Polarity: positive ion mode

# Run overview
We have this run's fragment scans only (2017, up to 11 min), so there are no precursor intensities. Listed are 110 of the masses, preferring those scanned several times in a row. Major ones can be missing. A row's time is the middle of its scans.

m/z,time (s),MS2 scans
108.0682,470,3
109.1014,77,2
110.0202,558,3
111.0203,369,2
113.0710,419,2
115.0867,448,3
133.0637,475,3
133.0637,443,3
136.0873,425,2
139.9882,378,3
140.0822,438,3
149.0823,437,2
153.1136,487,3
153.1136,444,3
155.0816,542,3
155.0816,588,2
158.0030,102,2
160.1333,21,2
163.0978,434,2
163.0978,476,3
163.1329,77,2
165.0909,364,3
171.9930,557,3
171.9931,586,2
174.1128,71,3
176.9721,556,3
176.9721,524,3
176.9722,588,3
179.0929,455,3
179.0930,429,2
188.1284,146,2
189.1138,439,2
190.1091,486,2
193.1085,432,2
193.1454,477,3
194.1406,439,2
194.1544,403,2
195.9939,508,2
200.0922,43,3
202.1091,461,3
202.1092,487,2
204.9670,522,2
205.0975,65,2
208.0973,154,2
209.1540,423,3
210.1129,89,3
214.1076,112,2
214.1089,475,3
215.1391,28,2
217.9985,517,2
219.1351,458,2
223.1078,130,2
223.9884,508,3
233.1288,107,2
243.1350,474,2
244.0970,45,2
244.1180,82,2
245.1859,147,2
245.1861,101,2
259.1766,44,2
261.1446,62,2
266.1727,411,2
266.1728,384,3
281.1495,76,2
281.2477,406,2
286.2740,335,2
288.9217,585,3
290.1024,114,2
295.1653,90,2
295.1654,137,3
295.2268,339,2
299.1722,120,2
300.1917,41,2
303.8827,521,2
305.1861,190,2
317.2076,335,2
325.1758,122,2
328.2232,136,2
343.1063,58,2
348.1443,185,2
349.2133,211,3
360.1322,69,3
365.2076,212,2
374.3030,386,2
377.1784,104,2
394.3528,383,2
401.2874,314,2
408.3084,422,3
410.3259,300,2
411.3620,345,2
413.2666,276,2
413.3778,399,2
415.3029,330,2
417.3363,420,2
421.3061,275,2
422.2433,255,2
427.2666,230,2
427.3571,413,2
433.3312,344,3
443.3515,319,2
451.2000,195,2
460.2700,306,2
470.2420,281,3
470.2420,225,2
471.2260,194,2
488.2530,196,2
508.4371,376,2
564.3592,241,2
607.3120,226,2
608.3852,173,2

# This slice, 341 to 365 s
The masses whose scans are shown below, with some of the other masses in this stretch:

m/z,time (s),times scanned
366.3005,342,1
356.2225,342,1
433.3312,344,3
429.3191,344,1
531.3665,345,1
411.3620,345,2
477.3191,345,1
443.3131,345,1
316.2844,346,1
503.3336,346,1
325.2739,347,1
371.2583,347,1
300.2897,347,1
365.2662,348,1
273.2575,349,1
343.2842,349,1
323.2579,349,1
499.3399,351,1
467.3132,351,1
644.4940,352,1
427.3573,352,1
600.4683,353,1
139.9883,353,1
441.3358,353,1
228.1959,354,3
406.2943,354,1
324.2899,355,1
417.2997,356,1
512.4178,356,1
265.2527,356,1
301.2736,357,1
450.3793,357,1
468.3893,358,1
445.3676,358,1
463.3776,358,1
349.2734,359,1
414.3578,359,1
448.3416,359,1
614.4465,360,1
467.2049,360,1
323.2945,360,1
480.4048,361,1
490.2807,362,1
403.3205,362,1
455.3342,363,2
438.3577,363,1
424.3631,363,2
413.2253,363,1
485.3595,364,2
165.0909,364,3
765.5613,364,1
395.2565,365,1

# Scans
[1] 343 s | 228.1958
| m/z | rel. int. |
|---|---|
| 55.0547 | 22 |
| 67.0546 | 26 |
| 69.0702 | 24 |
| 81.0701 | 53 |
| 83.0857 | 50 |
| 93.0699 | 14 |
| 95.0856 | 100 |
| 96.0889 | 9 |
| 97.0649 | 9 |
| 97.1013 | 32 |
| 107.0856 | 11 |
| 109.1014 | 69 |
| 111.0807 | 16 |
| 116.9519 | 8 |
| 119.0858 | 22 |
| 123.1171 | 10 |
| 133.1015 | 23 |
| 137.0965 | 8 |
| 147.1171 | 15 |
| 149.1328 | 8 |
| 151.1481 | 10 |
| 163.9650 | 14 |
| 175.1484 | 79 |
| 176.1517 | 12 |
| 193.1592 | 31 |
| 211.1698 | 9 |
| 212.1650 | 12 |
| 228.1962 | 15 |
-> The ion is C13H26NO2+. (p = 1.00). Class: Fatty Acyls.
Peaks: 55.0547: C4H7+ loss of C9H19NO2; 67.0546: C5H7+ loss of C8H19NO2; 69.0702: C5H9+ loss of C8H17NO2; 81.0701: C6H9+ loss of C7H17NO2; 83.0857: C6H11+ loss of C7H15NO2; 93.0699: C7H9+; 95.0856: C7H11+ loss of C6H15NO2; 97.0649: C6H9O+ loss of C7H17NO; 97.1013: C7H13+ loss of C6H13NO2; 107.0856: C8H11+; 109.1014: C8H13+ loss of C5H13NO2; 111.0807: C7H11O+ loss of C6H15NO; 119.0858: C9H11+; 123.1171: C9H15+ loss of C4H11NO2; 133.1015: C10H13+; 147.1171: C11H15+; 149.1328: C11H17+; 151.1481: C11H19+ loss of C2H7NO2; 175.1484: C13H19+ loss of 2 H2O + NH3; 193.1592: C13H21O+ loss of H2O + NH3; 211.1698: C13H23O2+ loss of NH3; 212.1650: C12H22NO2+ loss of CH4; 228.1962: precursor

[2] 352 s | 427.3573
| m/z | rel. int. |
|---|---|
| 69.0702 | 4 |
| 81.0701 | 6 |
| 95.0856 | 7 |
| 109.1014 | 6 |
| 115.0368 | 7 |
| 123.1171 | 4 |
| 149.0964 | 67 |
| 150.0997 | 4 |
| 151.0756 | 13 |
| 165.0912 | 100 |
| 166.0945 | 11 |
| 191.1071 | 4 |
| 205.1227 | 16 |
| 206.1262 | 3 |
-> The ion is C29H47O2+. (p = 1.00). Class: Prenol lipids.
Candidates for C29H46O2 [M+H]+, with the chance of each: CC(C)=CCCC(C)=CCCC(C)CCCC1(C)CCc2c(C)c(O)c(C)c(C)c2O1 (46%); CC(C)=CCCC(C)=CCCC(C)=CCCC(C)CCc1c(C)c(O)c(C)c(C)c1O (6%); something else (48%)
Peaks: 81.0701: C6H9+; 95.0856: C7H11+; 109.1014: C8H13+; 149.0964: C10H13O+; 151.0756: C9H11O2+; 165.0912: C10H13O2+; 191.1071: C12H15O2+; 205.1227: C13H17O2+

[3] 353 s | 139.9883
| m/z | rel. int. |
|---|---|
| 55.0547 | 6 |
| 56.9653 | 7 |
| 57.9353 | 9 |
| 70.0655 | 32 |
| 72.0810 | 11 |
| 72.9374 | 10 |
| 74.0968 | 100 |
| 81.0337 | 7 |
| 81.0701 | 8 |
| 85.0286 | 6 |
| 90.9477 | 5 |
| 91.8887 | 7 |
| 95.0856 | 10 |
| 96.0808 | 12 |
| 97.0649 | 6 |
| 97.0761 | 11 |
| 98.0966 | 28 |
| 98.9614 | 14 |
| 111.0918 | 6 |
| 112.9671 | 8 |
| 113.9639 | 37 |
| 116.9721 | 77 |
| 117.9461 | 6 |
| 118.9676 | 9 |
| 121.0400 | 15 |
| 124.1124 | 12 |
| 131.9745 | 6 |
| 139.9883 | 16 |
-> Likely inorganic or metal-containing ion. This scan alone may not settle the call. (p = 0.78)

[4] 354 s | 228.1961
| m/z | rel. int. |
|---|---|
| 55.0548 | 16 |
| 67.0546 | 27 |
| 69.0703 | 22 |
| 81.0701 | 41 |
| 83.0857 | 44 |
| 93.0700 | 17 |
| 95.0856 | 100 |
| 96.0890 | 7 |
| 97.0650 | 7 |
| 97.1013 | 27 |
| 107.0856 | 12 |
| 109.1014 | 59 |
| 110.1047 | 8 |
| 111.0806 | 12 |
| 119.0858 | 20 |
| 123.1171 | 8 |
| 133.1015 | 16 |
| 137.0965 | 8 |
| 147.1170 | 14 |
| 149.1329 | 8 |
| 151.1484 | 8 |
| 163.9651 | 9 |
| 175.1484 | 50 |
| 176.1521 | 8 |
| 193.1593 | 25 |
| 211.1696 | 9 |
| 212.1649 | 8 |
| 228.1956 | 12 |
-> The ion is C13H26NO2+. (p = 1.00). Class: Fatty Acyls.
Peaks: 55.0548: C4H7+ loss of C9H19NO2; 67.0546: C5H7+ loss of C8H19NO2; 69.0703: C5H9+ loss of C8H17NO2; 81.0701: C6H9+ loss of C7H17NO2; 83.0857: C6H11+ loss of C7H15NO2; 93.0700: C7H9+; 95.0856: C7H11+ loss of C6H15NO2; 97.0650: C6H9O+ loss of C7H17NO; 97.1013: C7H13+ loss of C6H13NO2; 107.0856: C8H11+; 109.1014: C8H13+ loss of C5H13NO2; 111.0806: C7H11O+ loss of C6H15NO; 119.0858: C9H11+; 123.1171: C9H15+ loss of C4H11NO2; 133.1015: C10H13+; 147.1170: C11H15+; 149.1329: C11H17+; 151.1484: C11H19+ loss of C2H7NO2; 175.1484: C13H19+ loss of 2 H2O + NH3; 193.1593: C13H21O+ loss of H2O + NH3; 211.1696: C13H23O2+ loss of NH3; 212.1649: C12H22NO2+ loss of CH4; 228.1956: precursor

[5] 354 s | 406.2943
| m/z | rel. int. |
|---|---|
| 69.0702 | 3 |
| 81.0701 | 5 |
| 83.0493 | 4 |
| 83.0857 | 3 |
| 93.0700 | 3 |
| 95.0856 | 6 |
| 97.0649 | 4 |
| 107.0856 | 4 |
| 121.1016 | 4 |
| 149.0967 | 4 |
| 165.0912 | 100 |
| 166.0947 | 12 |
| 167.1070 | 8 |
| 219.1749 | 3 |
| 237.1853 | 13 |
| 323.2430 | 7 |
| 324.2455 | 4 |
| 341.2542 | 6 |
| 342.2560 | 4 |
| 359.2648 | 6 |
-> Ion C24H40NO4+, likely [M+NH4]+ of C24H36O4; structure open. (p = 0.94).
Peaks: 81.0701: C6H9+; 83.0493: C5H7O+; 95.0856: C7H11+; 97.0649: C6H9O+; 107.0856: C8H11+; 165.0912: C10H13O2+; 167.1070: C10H15O2+; 237.1853: C15H25O2+ loss of C9H15NO2

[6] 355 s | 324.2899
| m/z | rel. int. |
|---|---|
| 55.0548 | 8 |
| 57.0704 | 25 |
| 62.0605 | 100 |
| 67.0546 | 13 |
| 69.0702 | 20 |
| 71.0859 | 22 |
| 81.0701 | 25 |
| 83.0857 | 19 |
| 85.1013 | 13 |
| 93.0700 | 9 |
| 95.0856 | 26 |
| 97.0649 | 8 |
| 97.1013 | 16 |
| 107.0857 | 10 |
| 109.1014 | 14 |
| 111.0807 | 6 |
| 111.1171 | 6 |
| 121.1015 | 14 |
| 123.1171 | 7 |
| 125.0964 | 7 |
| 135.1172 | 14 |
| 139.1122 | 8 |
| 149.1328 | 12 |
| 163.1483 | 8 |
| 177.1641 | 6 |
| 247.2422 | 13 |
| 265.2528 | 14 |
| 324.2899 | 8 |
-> [M+H]+ of NAE 18:2, C20H37NO2 (rule-based lipid annotation).
Peaks: 55.0548: C4H7+; 57.0704: C4H9+; 62.0605: C2H8NO+; 67.0546: C5H7+; 69.0702: C5H9+; 71.0859: C5H11+; 81.0701: C6H9+; 83.0857: C6H11+; 85.1013: C6H13+; 93.0700: C7H9+; 95.0856: C7H11+; 97.0649: C6H9O+; 97.1013: C7H13+; 107.0857: C8H11+; 109.1014: C8H13+; 111.0807: C7H11O+; 111.1171: C8H15+; 121.1015: C9H13+; 123.1171: C9H15+; 125.0964: C8H13O+ loss of C12H25NO; 135.1172: C10H15+ loss of C10H23NO2; 139.1122: C9H15O+ loss of C11H23NO; 149.1328: C11H17+ loss of C9H21NO2; 163.1483: C12H19+ loss of C8H19NO2; 177.1641: C13H21+ loss of C7H17NO2; 247.2422: C18H31+ loss of C2H7NO2; 265.2528: C18H33O+ loss of C2H5NO; 324.2899: precursor

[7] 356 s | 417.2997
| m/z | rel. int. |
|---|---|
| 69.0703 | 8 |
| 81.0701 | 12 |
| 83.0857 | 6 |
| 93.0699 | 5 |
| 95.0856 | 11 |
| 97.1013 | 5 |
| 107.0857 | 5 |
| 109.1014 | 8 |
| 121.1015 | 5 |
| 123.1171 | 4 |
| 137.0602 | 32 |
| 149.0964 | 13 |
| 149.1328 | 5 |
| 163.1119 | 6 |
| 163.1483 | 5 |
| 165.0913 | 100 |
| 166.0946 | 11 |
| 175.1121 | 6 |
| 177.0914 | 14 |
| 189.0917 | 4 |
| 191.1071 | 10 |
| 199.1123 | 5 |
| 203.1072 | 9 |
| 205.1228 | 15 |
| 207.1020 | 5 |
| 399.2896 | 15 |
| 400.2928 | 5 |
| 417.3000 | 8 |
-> Tentative composition C26H41O4+. (p = 0.76).
Peaks: 69.0703: C5H9+; 81.0701: C6H9+; 83.0857: C6H11+; 93.0699: C7H9+; 95.0856: C7H11+; 97.1013: C7H13+; 107.0857: C8H11+; 109.1014: C8H13+; 121.1015: C9H13+; 123.1171: C9H15+; 137.0602: C8H9O2+; 149.0964: C10H13O+; 149.1328: C11H17+; 163.1119: C11H15O+; 163.1483: C12H19+; 165.0913: C10H13O2+; 175.1121: C12H15O+; 177.0914: C11H13O2+; 189.0917: C12H13O2+; 191.1071: C12H15O2+; 199.1123: C14H15O+; 203.1072: C13H15O2+; 205.1228: C13H17O2+; 207.1020: C12H15O3+; 399.2896: C26H39O3+ loss of H2O; 417.3000: precursor

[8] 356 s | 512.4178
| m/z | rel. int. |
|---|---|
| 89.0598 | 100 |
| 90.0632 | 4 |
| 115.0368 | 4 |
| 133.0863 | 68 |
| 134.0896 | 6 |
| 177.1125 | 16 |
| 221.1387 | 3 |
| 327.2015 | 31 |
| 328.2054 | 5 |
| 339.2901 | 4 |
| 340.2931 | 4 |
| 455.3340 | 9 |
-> Ion C26H58NO8+, likely [M+NH4]+ of C26H54O8; structure open. (p = 0.94). Class: Organooxygen compounds.
Peaks: 89.0598: C4H9O2+; 133.0863: C6H13O3+; 177.1125: C8H17O4+; 327.2015: C14H31O8+ loss of C12H27N

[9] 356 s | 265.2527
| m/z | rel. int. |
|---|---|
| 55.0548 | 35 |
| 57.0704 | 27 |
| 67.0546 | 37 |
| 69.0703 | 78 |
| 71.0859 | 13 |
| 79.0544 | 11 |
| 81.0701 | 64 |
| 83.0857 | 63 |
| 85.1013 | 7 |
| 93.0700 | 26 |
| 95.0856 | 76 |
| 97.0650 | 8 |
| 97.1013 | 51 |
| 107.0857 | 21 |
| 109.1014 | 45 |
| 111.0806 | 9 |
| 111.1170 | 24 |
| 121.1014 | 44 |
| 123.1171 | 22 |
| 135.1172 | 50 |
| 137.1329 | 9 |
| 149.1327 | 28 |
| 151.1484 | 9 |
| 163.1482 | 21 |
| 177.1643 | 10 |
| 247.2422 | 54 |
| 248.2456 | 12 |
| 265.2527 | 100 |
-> The ion is C18H33O+. (p = 1.00). Class: Fatty Acyls.
Peaks: 55.0548: C4H7+; 57.0704: C4H9+; 67.0546: C5H7+ loss of C13H26O; 69.0703: C5H9+ loss of C13H24O; 71.0859: C5H11+ loss of C13H22O; 79.0544: C6H7+ loss of C12H26O; 81.0701: C6H9+ loss of C12H24O; 83.0857: C6H11+ loss of C12H22O; 85.1013: C6H13+ loss of C12H20O; 93.0700: C7H9+ loss of C11H24O; 95.0856: C7H11+ loss of C11H22O; 97.0650: C6H9O+ loss of C12H24; 97.1013: C7H13+ loss of C11H20O; 107.0857: C8H11+ loss of C10H22O; 109.1014: C8H13+ loss of C10H20O; 111.0806: C7H11O+ loss of C11H22; 111.1170: C8H15+ loss of C10H18O; 121.1014: C9H13+ loss of C9H20O; 123.1171: C9H15+ loss of C9H18O; 135.1172: C10H15+ loss of C8H18O; 137.1329: C10H17+ loss of C8H16O; 149.1327: C11H17+ loss of C7H16O; 151.1484: C11H19+ loss of C7H14O; 163.1482: C12H19+ loss of C6H14O; 177.1643: C13H21+ loss of C5H12O; 247.2422: C18H31+ loss of H2O; 265.2527: precursor

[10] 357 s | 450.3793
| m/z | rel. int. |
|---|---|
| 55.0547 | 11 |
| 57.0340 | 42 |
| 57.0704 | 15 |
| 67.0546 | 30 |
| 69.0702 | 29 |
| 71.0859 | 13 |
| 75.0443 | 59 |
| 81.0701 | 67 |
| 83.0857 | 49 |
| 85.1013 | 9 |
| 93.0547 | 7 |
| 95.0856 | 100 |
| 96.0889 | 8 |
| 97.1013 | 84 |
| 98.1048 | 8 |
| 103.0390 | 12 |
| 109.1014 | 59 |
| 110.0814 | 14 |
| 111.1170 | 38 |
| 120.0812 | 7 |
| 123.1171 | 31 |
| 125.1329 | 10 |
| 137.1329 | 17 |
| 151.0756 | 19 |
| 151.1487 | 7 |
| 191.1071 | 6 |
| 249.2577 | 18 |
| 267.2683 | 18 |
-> Ion C24H52NO6+, likely [M+NH4]+ of C24H48O6; structure open. (p = 0.96). Class: Fatty Acyls.
Peaks: 55.0547: C4H7+; 57.0340: C3H5O+; 57.0704: C4H9+; 67.0546: C5H7+; 69.0702: C5H9+; 71.0859: C5H11+; 75.0443: C3H7O2+; 81.0701: C6H9+; 83.0857: C6H11+; 85.1013: C6H13+; 93.0547: C3H9O3+; 95.0856: C7H11+; 97.1013: C7H13+; 103.0390: C4H7O3+; 109.1014: C8H13+; 111.1170: C8H15+; 123.1171: C9H15+; 125.1329: C9H17+; 137.1329: C10H17+; 151.0756: C9H11O2+; 151.1487: C11H19+; 191.1071: C12H15O2+

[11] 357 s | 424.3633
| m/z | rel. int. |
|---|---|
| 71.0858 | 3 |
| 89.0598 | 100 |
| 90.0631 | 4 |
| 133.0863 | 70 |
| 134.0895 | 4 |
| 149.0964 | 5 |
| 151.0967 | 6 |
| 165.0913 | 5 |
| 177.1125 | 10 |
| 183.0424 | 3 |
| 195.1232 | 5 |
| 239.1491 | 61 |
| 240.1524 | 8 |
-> [M+NH4]+ of C22H46O6; probably Laureth-5, CCCCCCCCCCCCOCCOCCOCCOCCOCCO or a near isomer. (p = 0.77). Class: Organooxygen compounds.
Peaks: 149.0964: C10H13O+; 151.0967: C6H15O4+; 165.0913: C10H13O2+; 195.1232: C8H19O5+; 239.1491: C10H23O6+ loss of C12H27N

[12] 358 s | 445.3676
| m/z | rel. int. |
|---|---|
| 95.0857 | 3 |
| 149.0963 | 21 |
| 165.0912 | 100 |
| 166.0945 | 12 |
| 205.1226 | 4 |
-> The ion is C29H49O3+. (p = 0.99). Class: Prenol lipids.
Peaks: 149.0963: C10H13O+; 165.0912: C10H13O2+; 205.1226: C13H17O2+

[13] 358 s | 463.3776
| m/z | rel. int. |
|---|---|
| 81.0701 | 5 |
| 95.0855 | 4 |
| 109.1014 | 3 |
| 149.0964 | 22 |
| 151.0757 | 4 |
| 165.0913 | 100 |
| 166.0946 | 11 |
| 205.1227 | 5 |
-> The ion is C29H51O4+. (p = 0.96). Class: Prenol lipids.
Peaks: 81.0701: C6H9+; 95.0855: C7H11+; 149.0964: C10H13O+; 151.0757: C9H11O2+; 165.0913: C10H13O2+; 205.1227: C13H17O2+

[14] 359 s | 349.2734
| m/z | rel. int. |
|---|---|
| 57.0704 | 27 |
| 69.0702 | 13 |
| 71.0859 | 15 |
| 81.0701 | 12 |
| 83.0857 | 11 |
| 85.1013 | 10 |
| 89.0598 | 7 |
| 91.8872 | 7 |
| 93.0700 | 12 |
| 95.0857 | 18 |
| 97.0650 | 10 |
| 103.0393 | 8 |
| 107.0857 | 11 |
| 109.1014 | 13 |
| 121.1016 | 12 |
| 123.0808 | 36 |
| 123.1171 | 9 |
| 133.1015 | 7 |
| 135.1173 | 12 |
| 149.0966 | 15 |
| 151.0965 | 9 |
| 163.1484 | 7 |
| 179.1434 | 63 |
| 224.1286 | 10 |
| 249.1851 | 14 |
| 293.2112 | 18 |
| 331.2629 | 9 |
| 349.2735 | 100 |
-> The ion is C22H37O3+. (p = 0.99).
Peaks: 57.0704: C4H9+; 69.0702: C5H9+; 71.0859: C5H11+; 81.0701: C6H9+; 83.0857: C6H11+; 85.1013: C6H13+; 93.0700: C7H9+; 95.0857: C7H11+; 97.0650: C6H9O+; 103.0393: C4H7O3+; 107.0857: C8H11+; 109.1014: C8H13+; 121.1016: C9H13+; 123.0808: C8H11O+; 123.1171: C9H15+; 133.1015: C10H13+; 135.1173: C10H15+; 149.0966: C10H13O+; 163.1484: C12H19+ loss of C10H18O3; 179.1434: C12H19O+ loss of C10H18O2; 249.1851: C16H25O2+ loss of C6H12O; 293.2112: C18H29O3+ loss of C4H8; 331.2629: C22H35O2+ loss of H2O; 349.2735: precursor

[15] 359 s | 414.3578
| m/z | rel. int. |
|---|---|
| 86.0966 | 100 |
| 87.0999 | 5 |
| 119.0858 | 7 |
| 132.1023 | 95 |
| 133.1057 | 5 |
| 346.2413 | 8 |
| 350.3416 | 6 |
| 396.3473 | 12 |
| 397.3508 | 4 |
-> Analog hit: 3-hydroxyhexadecanoyl leucine | CCCCCCCCCCCCCC(O)CC(=O)NC(CC(C)C)C(=O)O | [M+H]+ | delta +28.0313 | +C2H4. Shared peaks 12, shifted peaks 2. So [M+H]+ of C24H47NO4. Probably C2H4 more (chain two carbons longer, or two methyls); the site is not known. The formula is firmer than the structure.
Peaks: 86.0966: C5H12N+; 132.1023: C6H14NO2+; 350.3416: C23H44NO+ loss of CH2O2 + H2O; 396.3473: C24H46NO3+ loss of H2O

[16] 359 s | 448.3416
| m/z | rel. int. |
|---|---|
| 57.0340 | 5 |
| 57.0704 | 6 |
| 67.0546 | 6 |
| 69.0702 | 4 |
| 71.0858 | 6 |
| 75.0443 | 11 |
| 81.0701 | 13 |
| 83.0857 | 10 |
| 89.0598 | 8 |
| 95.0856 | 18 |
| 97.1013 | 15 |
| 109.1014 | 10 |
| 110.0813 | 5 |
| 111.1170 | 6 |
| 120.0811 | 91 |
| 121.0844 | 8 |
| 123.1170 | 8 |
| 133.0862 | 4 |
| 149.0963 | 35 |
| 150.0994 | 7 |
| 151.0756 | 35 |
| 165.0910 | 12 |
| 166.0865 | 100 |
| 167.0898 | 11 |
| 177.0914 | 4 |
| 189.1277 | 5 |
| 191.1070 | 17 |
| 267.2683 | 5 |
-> The ion is C27H46NO4+. (p = 0.94).
Peaks: 57.0340: C3H5O+; 57.0704: C4H9+; 67.0546: C5H7+; 69.0702: C5H9+; 71.0858: C5H11+; 75.0443: C3H7O2+; 81.0701: C6H9+; 83.0857: C6H11+; 95.0856: C7H11+; 97.1013: C7H13+; 109.1014: C8H13+; 111.1170: C8H15+; 120.0811: C8H10N+; 123.1170: C9H15+; 149.0963: C10H13O+; 151.0756: C9H11O2+; 165.0910: C10H13O2+; 166.0865: C9H12NO2+; 177.0914: C11H13O2+; 189.1277: C13H17O+; 191.1070: C12H15O2+; 267.2683: C18H35O+ loss of C9H11NO3

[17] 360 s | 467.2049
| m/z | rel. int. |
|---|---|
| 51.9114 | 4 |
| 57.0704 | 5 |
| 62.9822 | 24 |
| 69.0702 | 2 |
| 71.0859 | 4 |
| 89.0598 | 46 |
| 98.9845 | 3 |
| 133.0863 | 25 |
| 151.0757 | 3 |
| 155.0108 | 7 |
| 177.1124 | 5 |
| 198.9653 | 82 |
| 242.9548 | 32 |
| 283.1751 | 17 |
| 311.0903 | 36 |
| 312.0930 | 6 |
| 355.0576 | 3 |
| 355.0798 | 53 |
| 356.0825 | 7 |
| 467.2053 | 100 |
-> Low-mass fragments fit 133.0863 C6H13O3+, 89.0598 C4H9O2+, 71.0859 C5H11+, 57.0704 C4H9+. Formula: undetermined. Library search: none.

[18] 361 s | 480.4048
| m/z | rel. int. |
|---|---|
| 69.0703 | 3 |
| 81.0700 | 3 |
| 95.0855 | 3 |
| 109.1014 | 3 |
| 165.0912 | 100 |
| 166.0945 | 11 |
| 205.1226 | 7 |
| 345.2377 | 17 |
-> Ion C29H54NO4+, likely [M+NH4]+ of C29H50O4; structure open. (p = 0.97). Class: Prenol lipids.
Peaks: 165.0912: C10H13O2+; 205.1226: C13H17O2+

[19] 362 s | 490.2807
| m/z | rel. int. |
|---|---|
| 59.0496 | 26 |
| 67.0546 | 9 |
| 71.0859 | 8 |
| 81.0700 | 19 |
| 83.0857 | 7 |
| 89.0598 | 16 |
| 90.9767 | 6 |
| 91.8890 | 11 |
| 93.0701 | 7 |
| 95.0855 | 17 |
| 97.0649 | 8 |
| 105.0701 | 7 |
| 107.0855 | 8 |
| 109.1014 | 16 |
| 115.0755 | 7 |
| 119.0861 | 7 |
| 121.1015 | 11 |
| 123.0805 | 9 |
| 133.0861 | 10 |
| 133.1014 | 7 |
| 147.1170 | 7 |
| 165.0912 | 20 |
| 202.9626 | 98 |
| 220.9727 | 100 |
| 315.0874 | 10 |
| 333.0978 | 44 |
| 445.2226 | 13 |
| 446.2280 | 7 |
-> Tentative composition C22H45NNaO7S+. This spectrum alone may not be enough to confirm it. (p = 0.57).
Candidates for C22H45NO7S [M+Na]+, with the chance of each: CCCCCCCCCCCCCCCC(=O)OCCN(CCO)CCOS(=O)(=O)O (in silico) (11%); something else (89%)
Peaks: 59.0496: C3H7O+; 67.0546: C5H7+; 71.0859: C5H11+; 81.0700: C6H9+; 83.0857: C6H11+; 89.0598: C4H9O2+; 93.0701: C7H9+; 95.0855: C7H11+; 97.0649: C6H9O+; 105.0701: C8H9+; 107.0855: C8H11+; 109.1014: C8H13+; 115.0755: C6H11O2+; 119.0861: C9H11+; 121.1015: C9H13+; 123.0805: C8H11O+; 133.0861: C6H13O3+; 133.1014: C10H13+; 147.1170: C11H15+; 165.0912: C10H13O2+; 220.9727: C4H6NaO7S+; 333.0978: C12H22NaO7S+ loss of C10H23N; 445.2226: C20H38NaO7S+ loss of C2H7N

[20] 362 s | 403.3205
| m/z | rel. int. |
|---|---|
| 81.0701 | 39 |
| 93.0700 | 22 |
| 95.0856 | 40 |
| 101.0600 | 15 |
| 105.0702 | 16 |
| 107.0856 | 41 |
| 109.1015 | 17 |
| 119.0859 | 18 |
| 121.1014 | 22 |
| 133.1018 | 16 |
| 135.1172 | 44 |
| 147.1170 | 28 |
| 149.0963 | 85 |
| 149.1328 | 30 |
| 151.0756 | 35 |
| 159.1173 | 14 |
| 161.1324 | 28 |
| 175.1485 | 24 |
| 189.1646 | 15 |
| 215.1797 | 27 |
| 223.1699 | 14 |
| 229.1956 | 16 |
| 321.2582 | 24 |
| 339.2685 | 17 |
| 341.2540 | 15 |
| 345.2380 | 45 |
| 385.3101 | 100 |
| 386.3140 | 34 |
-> The ion is C26H43O3+. (p = 1.00). Class: Steroids and steroid derivatives.
Peaks: 81.0701: C6H9+; 93.0700: C7H9+; 95.0856: C7H11+; 101.0600: C5H9O2+; 105.0702: C8H9+; 107.0856: C8H11+; 109.1015: C8H13+; 119.0859: C9H11+; 121.1014: C9H13+; 133.1018: C10H13+; 135.1172: C10H15+; 147.1170: C11H15+; 149.0963: C10H13O+; 149.1328: C11H17+; 151.0756: C9H11O2+; 159.1173: C12H15+; 161.1324: C12H17+; 175.1485: C13H19+; 189.1646: C14H21+; 215.1797: C16H23+ loss of C10H20O3; 223.1699: C14H23O2+ loss of C12H20O; 229.1956: C17H25+ loss of C9H18O3; 321.2582: C24H33+; 339.2685: C24H35O+; 385.3101: C26H41O2+ loss of H2O

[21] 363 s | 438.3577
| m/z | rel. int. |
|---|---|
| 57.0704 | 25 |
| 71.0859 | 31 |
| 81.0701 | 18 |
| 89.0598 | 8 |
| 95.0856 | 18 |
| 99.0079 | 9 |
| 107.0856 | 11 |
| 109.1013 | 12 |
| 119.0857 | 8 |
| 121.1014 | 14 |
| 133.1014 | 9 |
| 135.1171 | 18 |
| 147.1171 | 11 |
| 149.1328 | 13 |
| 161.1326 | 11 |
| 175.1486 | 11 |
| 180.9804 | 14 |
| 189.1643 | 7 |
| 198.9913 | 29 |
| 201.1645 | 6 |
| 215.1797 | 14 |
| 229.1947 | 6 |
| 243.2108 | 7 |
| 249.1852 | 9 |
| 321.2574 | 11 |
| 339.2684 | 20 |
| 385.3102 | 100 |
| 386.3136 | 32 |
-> [M+NH4]+ of C26H44O4; probably CCOC(=O)CCC(C)C1CCC2C3CCC4CC(O)CCC4(C)C3CC(O)C12C or a near isomer. (p = 0.75). Class: Steroids and steroid derivatives.
Candidates for C26H44O4 [M+NH4]+, with the chance of each: CCOC(=O)CCC(C)C1CCC2C3CCC4CC(O)CCC4(C)C3CC(O)C12C (35%); CCOC(=O)CCC(C)C1CCC2C3C(O)CC4CC(O)CCC4(C)C3CCC12C (4%); CCC1(O)CC2CC(O)CCC2(C)C2CCC3(C)C(C(C)CCC(=O)O)CCC3C21 (4%); something else (57%)
Peaks: 57.0704: C4H9+; 71.0859: C5H11+; 81.0701: C6H9+; 95.0856: C7H11+; 99.0079: C4H3O3+; 107.0856: C8H11+; 109.1013: C8H13+; 119.0857: C9H11+; 121.1014: C9H13+; 133.1014: C10H13+; 135.1171: C10H15+; 147.1171: C11H15+; 149.1328: C11H17+; 161.1326: C12H17+; 175.1486: C13H19+; 189.1643: C14H21+; 201.1645: C15H21+; 215.1797: C16H23+; 229.1947: C17H25+; 249.1852: C16H25O2+ loss of C10H23NO2; 321.2574: C24H33+; 339.2684: C24H35O+; 385.3102: C26H41O2+ loss of 2 H2O + NH3

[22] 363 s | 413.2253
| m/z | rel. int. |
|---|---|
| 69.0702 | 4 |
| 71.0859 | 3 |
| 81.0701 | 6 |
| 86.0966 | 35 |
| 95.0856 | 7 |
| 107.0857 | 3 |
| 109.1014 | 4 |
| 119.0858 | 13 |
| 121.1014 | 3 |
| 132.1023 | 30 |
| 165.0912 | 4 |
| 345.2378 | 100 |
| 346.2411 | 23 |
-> Low-mass fragments fit 132.1023 C6H14NO2+, 119.0858 C9H11+, 95.0856 C7H11+, 86.0966 C5H12N+, 81.0701 C6H9+. Formula: undetermined. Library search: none.

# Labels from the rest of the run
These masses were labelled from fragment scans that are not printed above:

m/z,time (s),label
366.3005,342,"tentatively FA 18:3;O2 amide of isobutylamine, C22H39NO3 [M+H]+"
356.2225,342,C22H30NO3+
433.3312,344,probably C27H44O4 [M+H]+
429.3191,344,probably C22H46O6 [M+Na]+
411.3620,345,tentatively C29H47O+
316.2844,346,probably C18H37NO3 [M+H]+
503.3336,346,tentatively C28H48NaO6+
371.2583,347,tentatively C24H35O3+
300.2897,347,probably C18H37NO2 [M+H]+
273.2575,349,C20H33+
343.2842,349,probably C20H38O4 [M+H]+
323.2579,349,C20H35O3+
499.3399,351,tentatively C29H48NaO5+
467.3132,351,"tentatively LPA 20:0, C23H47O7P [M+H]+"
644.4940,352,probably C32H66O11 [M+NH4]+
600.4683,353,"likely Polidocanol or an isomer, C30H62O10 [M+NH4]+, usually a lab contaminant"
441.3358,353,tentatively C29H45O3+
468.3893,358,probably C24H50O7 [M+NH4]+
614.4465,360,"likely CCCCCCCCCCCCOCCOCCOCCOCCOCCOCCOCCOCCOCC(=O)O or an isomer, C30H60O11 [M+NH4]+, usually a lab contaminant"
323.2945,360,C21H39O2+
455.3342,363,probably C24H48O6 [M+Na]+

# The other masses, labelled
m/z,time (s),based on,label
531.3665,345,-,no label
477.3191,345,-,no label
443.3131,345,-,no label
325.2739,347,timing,probably [M+H-H2O]+ of the molecule that gives 343.2842 (C20H38O4)
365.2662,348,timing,probably [M+Na]+ of the molecule that gives 343.2842 (C20H38O4)
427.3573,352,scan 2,C29H47O2+
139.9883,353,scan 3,probably an inorganic or metal-containing ion
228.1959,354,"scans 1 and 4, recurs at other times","C13H26NO2+ (perhaps background, or a peak's tail)"
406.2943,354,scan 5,probably C24H36O4 [M+NH4]+
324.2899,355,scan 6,"NAE 18:2, C20H37NO2 [M+H]+"
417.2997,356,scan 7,tentatively C26H41O4+
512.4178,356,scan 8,probably C26H54O8 [M+NH4]+
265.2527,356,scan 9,C18H33O+
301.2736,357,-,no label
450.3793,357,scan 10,probably C24H48O6 [M+NH4]+
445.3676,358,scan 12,C29H49O3+
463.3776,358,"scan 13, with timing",probably [M+H]+ of the molecule that gives 480.4048 (C29H50O4)
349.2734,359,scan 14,C22H37O3+
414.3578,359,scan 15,probably C24H47NO4 [M+H]+
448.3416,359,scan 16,C27H46NO4+
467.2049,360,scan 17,no label
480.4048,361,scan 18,probably C29H50O4 [M+NH4]+
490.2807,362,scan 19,tentatively C22H45NNaO7S+
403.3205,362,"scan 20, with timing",probably [M+H-H2O]+ of the molecule that gives 438.3577 (C26H44O4)
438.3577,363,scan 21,"likely CCOC(=O)CCC(C)C1CCC2C3CCC4CC(O)CCC4(C)C3CC(O)C12C or an isomer, C26H44O4 [M+NH4]+"
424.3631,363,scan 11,"likely Laureth-5 or an isomer, C22H46O6 [M+NH4]+, usually a lab contaminant"
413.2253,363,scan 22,no label
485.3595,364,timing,probably [M+Na]+ of the molecule that gives 480.4048 (C29H50O4)
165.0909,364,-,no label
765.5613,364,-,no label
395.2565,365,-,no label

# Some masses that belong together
- At 349 s, 3 masses probably come from one molecule, C20H38O4: 343.2842 [M+H]+, 365.2662 [M+Na]+ and 325.2739 [M+H-H2O]+.
- At 361 s, 3 masses probably come from one molecule, C29H50O4: 480.4048 [M+NH4]+, 463.3776 [M+H]+ and 485.3595 [M+Na]+.
- At 363 s, 2 masses probably come from one molecule, likely CCOC(=O)CCC(C)C1CCC2C3CCC4CC(O)CCC4(C)C3CC(O)C12C or an isomer (C26H44O4): 438.3577 [M+NH4]+ and 403.3205 [M+H-H2O]+.